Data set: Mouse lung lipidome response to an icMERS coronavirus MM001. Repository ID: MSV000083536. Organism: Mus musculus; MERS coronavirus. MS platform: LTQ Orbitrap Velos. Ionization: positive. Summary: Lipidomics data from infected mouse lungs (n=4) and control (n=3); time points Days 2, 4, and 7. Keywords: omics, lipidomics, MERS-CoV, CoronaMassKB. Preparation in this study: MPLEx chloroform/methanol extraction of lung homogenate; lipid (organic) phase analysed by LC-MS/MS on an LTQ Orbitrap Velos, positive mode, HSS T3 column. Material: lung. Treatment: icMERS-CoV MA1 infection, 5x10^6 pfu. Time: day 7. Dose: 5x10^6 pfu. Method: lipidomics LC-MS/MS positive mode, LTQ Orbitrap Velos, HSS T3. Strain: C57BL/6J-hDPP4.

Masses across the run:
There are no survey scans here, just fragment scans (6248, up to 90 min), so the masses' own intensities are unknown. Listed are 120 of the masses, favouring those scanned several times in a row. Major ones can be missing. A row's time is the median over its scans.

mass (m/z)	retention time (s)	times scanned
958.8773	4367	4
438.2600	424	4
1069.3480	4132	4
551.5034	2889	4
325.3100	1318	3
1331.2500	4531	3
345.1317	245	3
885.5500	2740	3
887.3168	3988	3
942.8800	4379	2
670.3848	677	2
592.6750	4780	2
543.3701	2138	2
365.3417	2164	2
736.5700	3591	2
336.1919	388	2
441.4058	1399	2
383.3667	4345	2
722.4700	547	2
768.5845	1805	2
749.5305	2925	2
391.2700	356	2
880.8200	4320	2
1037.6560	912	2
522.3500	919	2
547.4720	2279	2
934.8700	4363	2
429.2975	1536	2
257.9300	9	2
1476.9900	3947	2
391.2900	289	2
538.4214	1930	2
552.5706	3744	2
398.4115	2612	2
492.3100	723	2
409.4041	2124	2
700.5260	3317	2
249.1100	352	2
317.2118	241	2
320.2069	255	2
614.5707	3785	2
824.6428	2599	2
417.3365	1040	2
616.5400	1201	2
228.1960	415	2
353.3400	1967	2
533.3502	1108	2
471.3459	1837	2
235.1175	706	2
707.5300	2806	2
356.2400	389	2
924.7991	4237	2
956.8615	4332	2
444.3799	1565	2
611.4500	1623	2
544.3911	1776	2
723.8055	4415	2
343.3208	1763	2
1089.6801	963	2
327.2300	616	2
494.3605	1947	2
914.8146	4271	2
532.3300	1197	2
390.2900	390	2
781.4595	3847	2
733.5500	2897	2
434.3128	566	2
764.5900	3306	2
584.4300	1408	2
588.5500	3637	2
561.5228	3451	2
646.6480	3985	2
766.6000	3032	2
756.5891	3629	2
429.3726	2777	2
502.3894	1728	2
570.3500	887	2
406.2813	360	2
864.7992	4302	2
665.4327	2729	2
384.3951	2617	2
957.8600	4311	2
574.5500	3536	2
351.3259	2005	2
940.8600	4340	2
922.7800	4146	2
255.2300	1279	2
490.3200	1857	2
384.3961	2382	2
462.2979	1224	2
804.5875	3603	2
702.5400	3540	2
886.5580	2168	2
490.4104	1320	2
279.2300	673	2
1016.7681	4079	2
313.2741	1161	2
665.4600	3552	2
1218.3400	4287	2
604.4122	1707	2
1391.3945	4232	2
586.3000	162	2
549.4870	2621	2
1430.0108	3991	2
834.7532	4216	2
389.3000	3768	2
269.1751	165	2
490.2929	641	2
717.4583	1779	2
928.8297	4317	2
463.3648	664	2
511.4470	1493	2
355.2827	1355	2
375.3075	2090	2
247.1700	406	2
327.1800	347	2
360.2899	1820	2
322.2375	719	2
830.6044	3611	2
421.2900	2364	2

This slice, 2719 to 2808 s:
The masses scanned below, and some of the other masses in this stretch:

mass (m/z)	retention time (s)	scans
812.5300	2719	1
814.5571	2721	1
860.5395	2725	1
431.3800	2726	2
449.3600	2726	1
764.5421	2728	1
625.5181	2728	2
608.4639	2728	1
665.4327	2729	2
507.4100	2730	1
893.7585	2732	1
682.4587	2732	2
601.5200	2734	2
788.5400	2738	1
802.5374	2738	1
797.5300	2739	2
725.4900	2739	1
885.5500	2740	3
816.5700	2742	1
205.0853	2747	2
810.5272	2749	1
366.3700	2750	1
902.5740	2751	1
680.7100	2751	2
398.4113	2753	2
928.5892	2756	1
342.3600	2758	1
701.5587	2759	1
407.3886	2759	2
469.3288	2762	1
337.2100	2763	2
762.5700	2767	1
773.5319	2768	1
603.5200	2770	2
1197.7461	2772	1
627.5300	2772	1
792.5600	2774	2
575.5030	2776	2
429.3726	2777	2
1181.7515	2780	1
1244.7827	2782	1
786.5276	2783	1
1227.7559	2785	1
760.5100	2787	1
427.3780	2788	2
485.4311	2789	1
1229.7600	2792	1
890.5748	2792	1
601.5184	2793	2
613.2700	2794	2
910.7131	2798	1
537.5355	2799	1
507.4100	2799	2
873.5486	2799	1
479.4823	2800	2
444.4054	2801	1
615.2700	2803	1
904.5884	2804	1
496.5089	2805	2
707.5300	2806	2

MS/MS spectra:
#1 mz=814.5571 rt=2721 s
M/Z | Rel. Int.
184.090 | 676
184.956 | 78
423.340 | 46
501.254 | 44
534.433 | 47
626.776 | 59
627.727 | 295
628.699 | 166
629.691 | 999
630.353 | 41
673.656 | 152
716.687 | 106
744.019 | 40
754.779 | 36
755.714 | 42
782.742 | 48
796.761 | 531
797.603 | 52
Tentative composition C44H81NO10P+. Some main peaks are unassigned, so the spectrum may be mixed.

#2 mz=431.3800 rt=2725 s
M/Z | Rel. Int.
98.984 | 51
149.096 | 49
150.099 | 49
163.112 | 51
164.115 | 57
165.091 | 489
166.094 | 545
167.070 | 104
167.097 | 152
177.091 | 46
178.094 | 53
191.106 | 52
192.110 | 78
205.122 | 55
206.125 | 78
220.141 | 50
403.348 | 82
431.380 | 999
Mass differences fit C2H4 to 403.348. No confident formula. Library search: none.

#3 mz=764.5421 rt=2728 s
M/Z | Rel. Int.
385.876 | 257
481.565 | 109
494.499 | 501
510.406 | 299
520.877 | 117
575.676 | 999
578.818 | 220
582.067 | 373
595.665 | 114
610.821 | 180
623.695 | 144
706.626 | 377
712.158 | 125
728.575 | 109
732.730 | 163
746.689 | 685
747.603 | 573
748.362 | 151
Tentative composition C40H79NO10P+. Some main peaks are unassigned, so the spectrum may be mixed.

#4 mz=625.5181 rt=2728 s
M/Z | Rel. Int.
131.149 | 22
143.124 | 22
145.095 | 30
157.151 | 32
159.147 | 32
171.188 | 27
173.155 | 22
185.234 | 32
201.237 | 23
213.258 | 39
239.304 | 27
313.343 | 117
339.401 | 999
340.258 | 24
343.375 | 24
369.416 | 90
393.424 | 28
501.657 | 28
Likely formula C41H70O5 ([M+H-H2O]+, ion C41H69O4+). (p = 0.91). Likely class: Glycerolipids. A better scan would help confirm this.
Peak assignments:
- 339.401: C24H51+

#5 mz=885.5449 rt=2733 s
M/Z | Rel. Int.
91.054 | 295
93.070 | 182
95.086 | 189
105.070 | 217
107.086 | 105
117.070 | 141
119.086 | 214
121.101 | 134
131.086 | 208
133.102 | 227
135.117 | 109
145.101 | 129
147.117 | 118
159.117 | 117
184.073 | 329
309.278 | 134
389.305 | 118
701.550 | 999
By mass alone: 159.117 C12H15+, 147.117 C11H15+, 145.101 C11H13+, 135.117 C10H15+, 133.102 C10H13+, 131.086 C10H11+, 121.101 C9H13+, 119.086 C9H11+, 117.070 C9H9+, 107.086 C8H11+, 105.070 C8H9+, 95.086 C7H11+, 93.070 C7H9+, 91.054 C7H7+. Often a marker: 91.054 (benzyl or tropylium); isomers are possible. No confident formula. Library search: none.

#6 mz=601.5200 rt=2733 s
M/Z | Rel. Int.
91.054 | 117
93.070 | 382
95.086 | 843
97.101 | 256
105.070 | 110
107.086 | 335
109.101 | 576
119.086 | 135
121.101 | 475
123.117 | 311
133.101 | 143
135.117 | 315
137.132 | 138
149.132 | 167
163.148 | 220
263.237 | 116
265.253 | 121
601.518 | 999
Likely formula C39H70O5 ([M+H-H2O]+, ion C39H69O4+). (p = 0.83).
Peak assignments:
- 91.054: C7H7+
- 93.070: C7H9+
- 95.086: C7H11+
- 97.101: C7H13+
- 105.070: C8H9+
- 107.086: C8H11+
- 109.101: C8H13+
- 119.086: C9H11+
- 121.101: C9H13+
- 123.117: C9H15+
- 133.101: C10H13+
- 135.117: C10H15+
- 137.132: C10H17+
- 149.132: C11H17+
- 163.148: C12H19+
- 263.237: C18H31O+
- 265.253: C18H33O+
- 601.518: C39H69O4+ precursor

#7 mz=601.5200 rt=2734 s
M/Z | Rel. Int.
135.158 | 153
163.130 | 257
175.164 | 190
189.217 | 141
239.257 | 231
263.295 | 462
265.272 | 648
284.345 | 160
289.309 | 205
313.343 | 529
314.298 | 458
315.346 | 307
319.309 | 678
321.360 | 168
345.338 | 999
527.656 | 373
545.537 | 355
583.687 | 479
Tentative composition C39H69O4+. A better scan would help confirm this.

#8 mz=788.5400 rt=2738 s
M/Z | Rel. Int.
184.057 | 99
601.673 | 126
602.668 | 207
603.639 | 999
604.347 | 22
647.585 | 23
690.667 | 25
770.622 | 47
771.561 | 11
Tentative composition C42H79NO10P+. Some main peaks are unassigned, so the spectrum may be mixed.

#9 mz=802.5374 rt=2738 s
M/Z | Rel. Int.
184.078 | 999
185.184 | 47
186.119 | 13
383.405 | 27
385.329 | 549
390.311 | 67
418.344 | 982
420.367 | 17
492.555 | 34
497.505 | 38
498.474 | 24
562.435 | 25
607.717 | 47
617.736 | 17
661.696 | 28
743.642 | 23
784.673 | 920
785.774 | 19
Tentative composition C46H77NO8P+. Some main peaks are unassigned, so the spectrum may be mixed.

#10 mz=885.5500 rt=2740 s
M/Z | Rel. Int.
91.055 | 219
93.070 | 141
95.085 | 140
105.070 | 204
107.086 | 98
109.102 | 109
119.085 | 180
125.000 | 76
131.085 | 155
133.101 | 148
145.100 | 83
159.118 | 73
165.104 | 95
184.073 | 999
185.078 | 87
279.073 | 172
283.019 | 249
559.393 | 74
By mass alone: 159.118 C12H15+, 133.101 C10H13+, 131.085 C10H11+, 119.085 C9H11+, 109.102 C8H13+, 107.086 C8H11+, 105.070 C8H9+, 95.085 C7H11+, 93.070 C7H9+, 91.055 C7H7+. Often a marker: 91.055 (benzyl or tropylium); isomers are possible. No confident formula. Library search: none.

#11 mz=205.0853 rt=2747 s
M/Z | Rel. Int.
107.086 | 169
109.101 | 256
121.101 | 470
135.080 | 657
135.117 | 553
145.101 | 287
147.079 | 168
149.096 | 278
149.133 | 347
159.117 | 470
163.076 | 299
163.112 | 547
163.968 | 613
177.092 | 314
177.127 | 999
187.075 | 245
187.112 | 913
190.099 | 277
Tentative composition C12H13O3+.

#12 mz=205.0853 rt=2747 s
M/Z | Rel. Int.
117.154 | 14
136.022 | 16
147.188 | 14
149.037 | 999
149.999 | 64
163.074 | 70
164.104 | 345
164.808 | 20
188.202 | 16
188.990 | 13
Tentative composition C12H13O3+. A better scan would help confirm this.

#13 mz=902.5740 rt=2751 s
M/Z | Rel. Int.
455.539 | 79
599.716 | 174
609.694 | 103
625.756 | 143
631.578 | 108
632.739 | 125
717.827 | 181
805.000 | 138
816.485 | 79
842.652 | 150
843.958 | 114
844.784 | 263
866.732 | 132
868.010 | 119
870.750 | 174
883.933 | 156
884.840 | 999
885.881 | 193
Tentative composition C47H85NO13P+. Some main peaks are unassigned, so the spectrum may be mixed.

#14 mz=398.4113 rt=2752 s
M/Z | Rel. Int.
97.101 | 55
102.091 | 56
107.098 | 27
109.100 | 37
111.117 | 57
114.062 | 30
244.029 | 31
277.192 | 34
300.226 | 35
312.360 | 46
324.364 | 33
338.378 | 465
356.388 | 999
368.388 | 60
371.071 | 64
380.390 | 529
By mass alone: 111.117 C8H15+, 97.101 C7H13+. No confident formula. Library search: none.

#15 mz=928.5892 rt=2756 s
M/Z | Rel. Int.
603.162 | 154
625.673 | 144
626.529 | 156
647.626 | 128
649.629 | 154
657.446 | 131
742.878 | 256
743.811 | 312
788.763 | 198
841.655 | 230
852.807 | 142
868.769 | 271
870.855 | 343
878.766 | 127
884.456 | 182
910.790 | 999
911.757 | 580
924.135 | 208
Tentative composition C49H87NO13P+. Some main peaks are unassigned, so the spectrum may be mixed.

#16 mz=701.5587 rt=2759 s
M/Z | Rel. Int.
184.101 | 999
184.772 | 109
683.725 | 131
A weak lead: SM 34:2;O2, C39H77N2O6P, [M+H]+. Another ion of the same compound would help confirm this. (p = 0.68)

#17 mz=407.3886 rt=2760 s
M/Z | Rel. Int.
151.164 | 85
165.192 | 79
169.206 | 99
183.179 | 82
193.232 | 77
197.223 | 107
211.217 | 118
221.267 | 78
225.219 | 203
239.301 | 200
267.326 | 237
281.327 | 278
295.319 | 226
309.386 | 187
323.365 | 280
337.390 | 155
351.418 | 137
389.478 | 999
Composition C27H51O2+; not identified further. A better scan would help confirm this. Some main peaks are unassigned, so the spectrum may be mixed.

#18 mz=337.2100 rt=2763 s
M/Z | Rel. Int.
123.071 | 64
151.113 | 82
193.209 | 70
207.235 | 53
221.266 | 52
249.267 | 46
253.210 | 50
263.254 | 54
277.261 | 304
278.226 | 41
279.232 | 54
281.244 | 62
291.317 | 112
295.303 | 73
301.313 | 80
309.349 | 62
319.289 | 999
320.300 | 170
Composition C18H29N2O4+; not identified further. A better scan would help confirm this. Some main peaks are unassigned, so the spectrum may be mixed.

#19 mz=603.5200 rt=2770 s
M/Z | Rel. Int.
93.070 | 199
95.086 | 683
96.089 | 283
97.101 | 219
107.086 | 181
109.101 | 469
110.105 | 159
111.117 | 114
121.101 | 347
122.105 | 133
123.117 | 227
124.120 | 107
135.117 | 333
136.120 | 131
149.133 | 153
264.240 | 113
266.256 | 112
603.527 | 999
By mass alone: 149.133 C11H17+, 135.117 C10H15+, 123.117 C9H15+, 121.101 C9H13+, 111.117 C8H15+, 109.101 C8H13+, 107.086 C8H11+, 97.101 C7H13+, 95.086 C7H11+, 93.070 C7H9+. No confident formula. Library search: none.

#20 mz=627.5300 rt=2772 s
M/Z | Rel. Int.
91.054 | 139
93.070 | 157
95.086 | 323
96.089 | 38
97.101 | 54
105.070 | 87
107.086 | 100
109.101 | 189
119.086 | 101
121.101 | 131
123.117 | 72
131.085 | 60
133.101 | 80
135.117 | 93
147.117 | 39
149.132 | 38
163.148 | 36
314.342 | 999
Tentative composition C41H71O4+. (p = 0.82).
Peak assignments:
- 91.054: C7H7+
- 93.070: C7H9+
- 95.086: C7H11+
- 97.101: C7H13+
- 105.070: C8H9+
- 107.086: C8H11+
- 109.101: C8H13+
- 119.086: C9H11+
- 121.101: C9H13+
- 123.117: C9H15+
- 131.085: C10H11+
- 133.101: C10H13+
- 135.117: C10H15+

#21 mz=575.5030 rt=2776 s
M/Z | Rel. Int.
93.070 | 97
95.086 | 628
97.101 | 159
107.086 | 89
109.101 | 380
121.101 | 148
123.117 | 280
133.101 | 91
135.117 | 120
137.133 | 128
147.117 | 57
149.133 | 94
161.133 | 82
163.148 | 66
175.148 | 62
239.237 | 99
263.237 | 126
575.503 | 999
Tentative composition C37H67O4+. (p = 0.56).
Peak assignments:
- 93.070: C7H9+
- 95.086: C7H11+
- 97.101: C7H13+
- 107.086: C8H11+
- 109.101: C8H13+
- 121.101: C9H13+
- 123.117: C9H15+
- 133.101: C10H13+
- 135.117: C10H15+
- 137.133: C10H17+
- 147.117: C11H15+
- 149.133: C11H17+
- 161.133: C12H17+
- 163.148: C12H19+
- 175.148: C13H19+
- 239.237: C16H31O+
- 263.237: C18H31O+
- 575.503: C37H67O4+ precursor

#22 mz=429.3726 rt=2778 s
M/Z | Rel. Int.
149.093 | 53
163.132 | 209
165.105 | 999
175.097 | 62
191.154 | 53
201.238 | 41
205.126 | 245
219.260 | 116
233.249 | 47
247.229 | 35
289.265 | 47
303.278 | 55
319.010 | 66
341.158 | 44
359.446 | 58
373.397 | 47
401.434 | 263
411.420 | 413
Composition C29H49O2+; not identified further. A better scan would help confirm this. Some main peaks are unassigned, so the spectrum may be mixed.

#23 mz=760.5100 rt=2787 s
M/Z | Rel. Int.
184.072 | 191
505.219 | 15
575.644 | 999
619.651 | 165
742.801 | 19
Tentative composition C40H75NO10P+. Some main peaks are unassigned, so the spectrum may be mixed.

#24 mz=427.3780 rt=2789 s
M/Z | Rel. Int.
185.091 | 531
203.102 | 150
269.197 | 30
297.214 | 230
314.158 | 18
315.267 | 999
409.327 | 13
Composition C26H51O4+; not identified further. A better scan would help confirm this. Some main peaks are unassigned, so the spectrum may be mixed.

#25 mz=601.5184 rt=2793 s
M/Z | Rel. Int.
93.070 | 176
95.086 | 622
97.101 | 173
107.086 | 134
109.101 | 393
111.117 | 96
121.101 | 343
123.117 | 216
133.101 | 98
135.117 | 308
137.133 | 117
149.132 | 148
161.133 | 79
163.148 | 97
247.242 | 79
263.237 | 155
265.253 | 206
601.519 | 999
Likely formula C39H70O5 ([M+H-H2O]+, ion C39H69O4+). (p = 0.84).
Peak assignments:
- 93.070: C7H9+
- 95.086: C7H11+
- 97.101: C7H13+
- 107.086: C8H11+
- 109.101: C8H13+
- 111.117: C8H15+
- 121.101: C9H13+
- 123.117: C9H15+
- 133.101: C10H13+
- 135.117: C10H15+
- 137.133: C10H17+
- 149.132: C11H17+
- 161.133: C12H17+
- 163.148: C12H19+
- 247.242: C18H31+
- 263.237: C18H31O+
- 265.253: C18H33O+
- 601.519: C39H69O4+ precursor

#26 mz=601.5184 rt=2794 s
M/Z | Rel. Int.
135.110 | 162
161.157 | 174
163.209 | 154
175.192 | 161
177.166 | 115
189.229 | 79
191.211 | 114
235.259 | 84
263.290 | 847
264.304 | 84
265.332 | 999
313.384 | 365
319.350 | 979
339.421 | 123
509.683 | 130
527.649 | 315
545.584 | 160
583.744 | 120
Tentative composition C39H69O4+. A better scan would help confirm this.

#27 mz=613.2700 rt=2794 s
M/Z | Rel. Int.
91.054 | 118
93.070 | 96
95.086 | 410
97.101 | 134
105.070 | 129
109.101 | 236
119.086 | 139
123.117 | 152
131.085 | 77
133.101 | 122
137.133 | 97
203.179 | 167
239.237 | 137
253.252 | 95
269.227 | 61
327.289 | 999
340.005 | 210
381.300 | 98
Ranked ion formulas (unconfirmed): C26H45O16+ 0.67. The first would be C26H44O16 as [M+H]+. Assuming C26H45O16+: peaks explained: 327.289 C20H39O3+, 269.227 C20H29+, 253.252 C17H33O+, 239.237 C16H31O+, 203.179 C15H23+, 137.133 C10H17+, 133.101 C10H13+, 131.085 C10H11+, 123.117 C9H15+, 119.086 C9H11+, 109.101 C8H13+, 105.070 C8H9+, 97.101 C7H13+, 95.086 C7H11+, 93.070 C7H9+, 91.054 C7H7+. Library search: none.

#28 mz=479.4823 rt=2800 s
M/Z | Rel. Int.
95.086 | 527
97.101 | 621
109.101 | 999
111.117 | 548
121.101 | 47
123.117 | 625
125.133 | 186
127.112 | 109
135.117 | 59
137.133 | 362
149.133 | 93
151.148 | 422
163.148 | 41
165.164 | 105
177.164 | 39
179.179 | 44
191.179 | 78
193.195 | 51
Ranked ion formulas (unconfirmed): C32H63O2+ 0.76. Assuming C32H63O2+: fragment formulas: 193.195 C14H25+, 191.179 C14H23+, 179.179 C13H23+, 165.164 C12H21+, 163.148 C12H19+, 151.148 C11H19+, 149.133 C11H17+, 137.133 C10H17+, 135.117 C10H15+, 127.112 C8H15O+, 125.133 C9H17+, 123.117 C9H15+, 121.101 C9H13+, 111.117 C8H15+, 109.101 C8H13+, 97.101 C7H13+, 95.086 C7H11+. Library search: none.

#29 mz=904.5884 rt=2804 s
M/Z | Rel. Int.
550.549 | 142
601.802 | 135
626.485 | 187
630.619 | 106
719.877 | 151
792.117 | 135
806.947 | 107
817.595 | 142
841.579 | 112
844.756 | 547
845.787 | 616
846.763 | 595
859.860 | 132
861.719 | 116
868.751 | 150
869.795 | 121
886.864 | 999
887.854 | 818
Tentative composition C47H87NO13P+. Some main peaks are unassigned, so the spectrum may be mixed.

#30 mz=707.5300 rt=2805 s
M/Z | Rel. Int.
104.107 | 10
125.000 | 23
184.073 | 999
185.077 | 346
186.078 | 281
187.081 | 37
A weak lead: PC 29:1, C37H72NO8P, [M+NH4]+. A better scan would help confirm this. (p = 0.66).
Peak assignments:
- 184.073: C5H15NO4P+

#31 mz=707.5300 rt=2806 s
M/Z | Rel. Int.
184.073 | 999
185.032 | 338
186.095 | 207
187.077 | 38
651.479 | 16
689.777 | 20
Probably PC 29:1, C37H72NO8P, as [M+NH4]+. (p = 0.72).
Peak assignments:
- 184.073: C5H15NO4P+
- 185.032: C3H10N2O5P+

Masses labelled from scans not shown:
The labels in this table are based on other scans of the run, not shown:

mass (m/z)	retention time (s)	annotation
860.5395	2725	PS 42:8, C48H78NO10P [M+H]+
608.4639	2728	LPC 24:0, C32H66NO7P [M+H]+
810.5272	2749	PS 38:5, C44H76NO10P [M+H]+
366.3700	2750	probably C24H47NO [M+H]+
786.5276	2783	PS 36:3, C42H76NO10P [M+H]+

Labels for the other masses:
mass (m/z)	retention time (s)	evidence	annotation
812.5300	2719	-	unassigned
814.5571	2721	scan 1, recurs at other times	tentatively C44H81NO10P+ (the spectrum may be mixed) (perhaps background, or a peak's tail)
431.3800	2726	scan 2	unassigned
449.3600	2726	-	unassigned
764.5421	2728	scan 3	tentatively C40H79NO10P+ (the spectrum may be mixed)
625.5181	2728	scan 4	probably C41H70O5 [M+H-H2O]+
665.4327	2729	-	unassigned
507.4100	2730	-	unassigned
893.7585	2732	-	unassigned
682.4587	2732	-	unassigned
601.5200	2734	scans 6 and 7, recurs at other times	probably C39H70O5 [M+H-H2O]+ (perhaps background, or a peak's tail)
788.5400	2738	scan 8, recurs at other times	tentatively C42H79NO10P+ (the spectrum may be mixed) (perhaps background, or a peak's tail)
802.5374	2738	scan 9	tentatively C46H77NO8P+ (the spectrum may be mixed)
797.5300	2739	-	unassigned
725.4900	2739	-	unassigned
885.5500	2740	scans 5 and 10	unassigned
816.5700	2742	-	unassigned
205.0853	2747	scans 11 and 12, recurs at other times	tentatively C12H13O3+ (perhaps background, or a peak's tail)
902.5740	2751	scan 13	tentatively C47H85NO13P+ (the spectrum may be mixed)
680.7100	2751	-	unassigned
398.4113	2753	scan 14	unassigned
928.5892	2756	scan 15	tentatively C49H87NO13P+ (the spectrum may be mixed)
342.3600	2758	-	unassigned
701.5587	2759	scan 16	tentatively SM 34:2;O2, C39H77N2O6P [M+H]+
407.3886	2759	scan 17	probably C27H51O2+ (the spectrum may be mixed)
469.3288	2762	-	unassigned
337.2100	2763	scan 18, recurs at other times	probably C18H29N2O4+ (the spectrum may be mixed) (perhaps background, or a peak's tail)
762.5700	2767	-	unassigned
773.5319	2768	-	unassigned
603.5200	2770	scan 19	unassigned
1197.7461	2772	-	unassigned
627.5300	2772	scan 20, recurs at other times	tentatively C41H71O4+ (perhaps background, or a peak's tail)
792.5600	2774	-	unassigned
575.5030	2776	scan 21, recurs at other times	tentatively C37H67O4+ (perhaps background, or a peak's tail)
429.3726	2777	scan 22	probably C29H49O2+ (the spectrum may be mixed)
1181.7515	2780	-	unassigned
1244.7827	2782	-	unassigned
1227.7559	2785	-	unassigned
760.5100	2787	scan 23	tentatively C40H75NO10P+ (the spectrum may be mixed)
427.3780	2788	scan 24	probably C26H51O4+ (the spectrum may be mixed)
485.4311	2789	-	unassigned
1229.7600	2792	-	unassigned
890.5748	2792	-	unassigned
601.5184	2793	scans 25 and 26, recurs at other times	probably C39H70O5 [M+H-H2O]+ (perhaps background, or a peak's tail)
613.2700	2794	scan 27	unassigned
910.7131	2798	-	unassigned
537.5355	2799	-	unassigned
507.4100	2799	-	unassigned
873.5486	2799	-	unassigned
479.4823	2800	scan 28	unassigned
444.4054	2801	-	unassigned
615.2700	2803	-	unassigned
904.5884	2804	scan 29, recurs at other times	tentatively C47H87NO13P+ (the spectrum may be mixed) (perhaps background, or a peak's tail)
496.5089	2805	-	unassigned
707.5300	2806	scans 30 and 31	likely PC 29:1, C37H72NO8P [M+NH4]+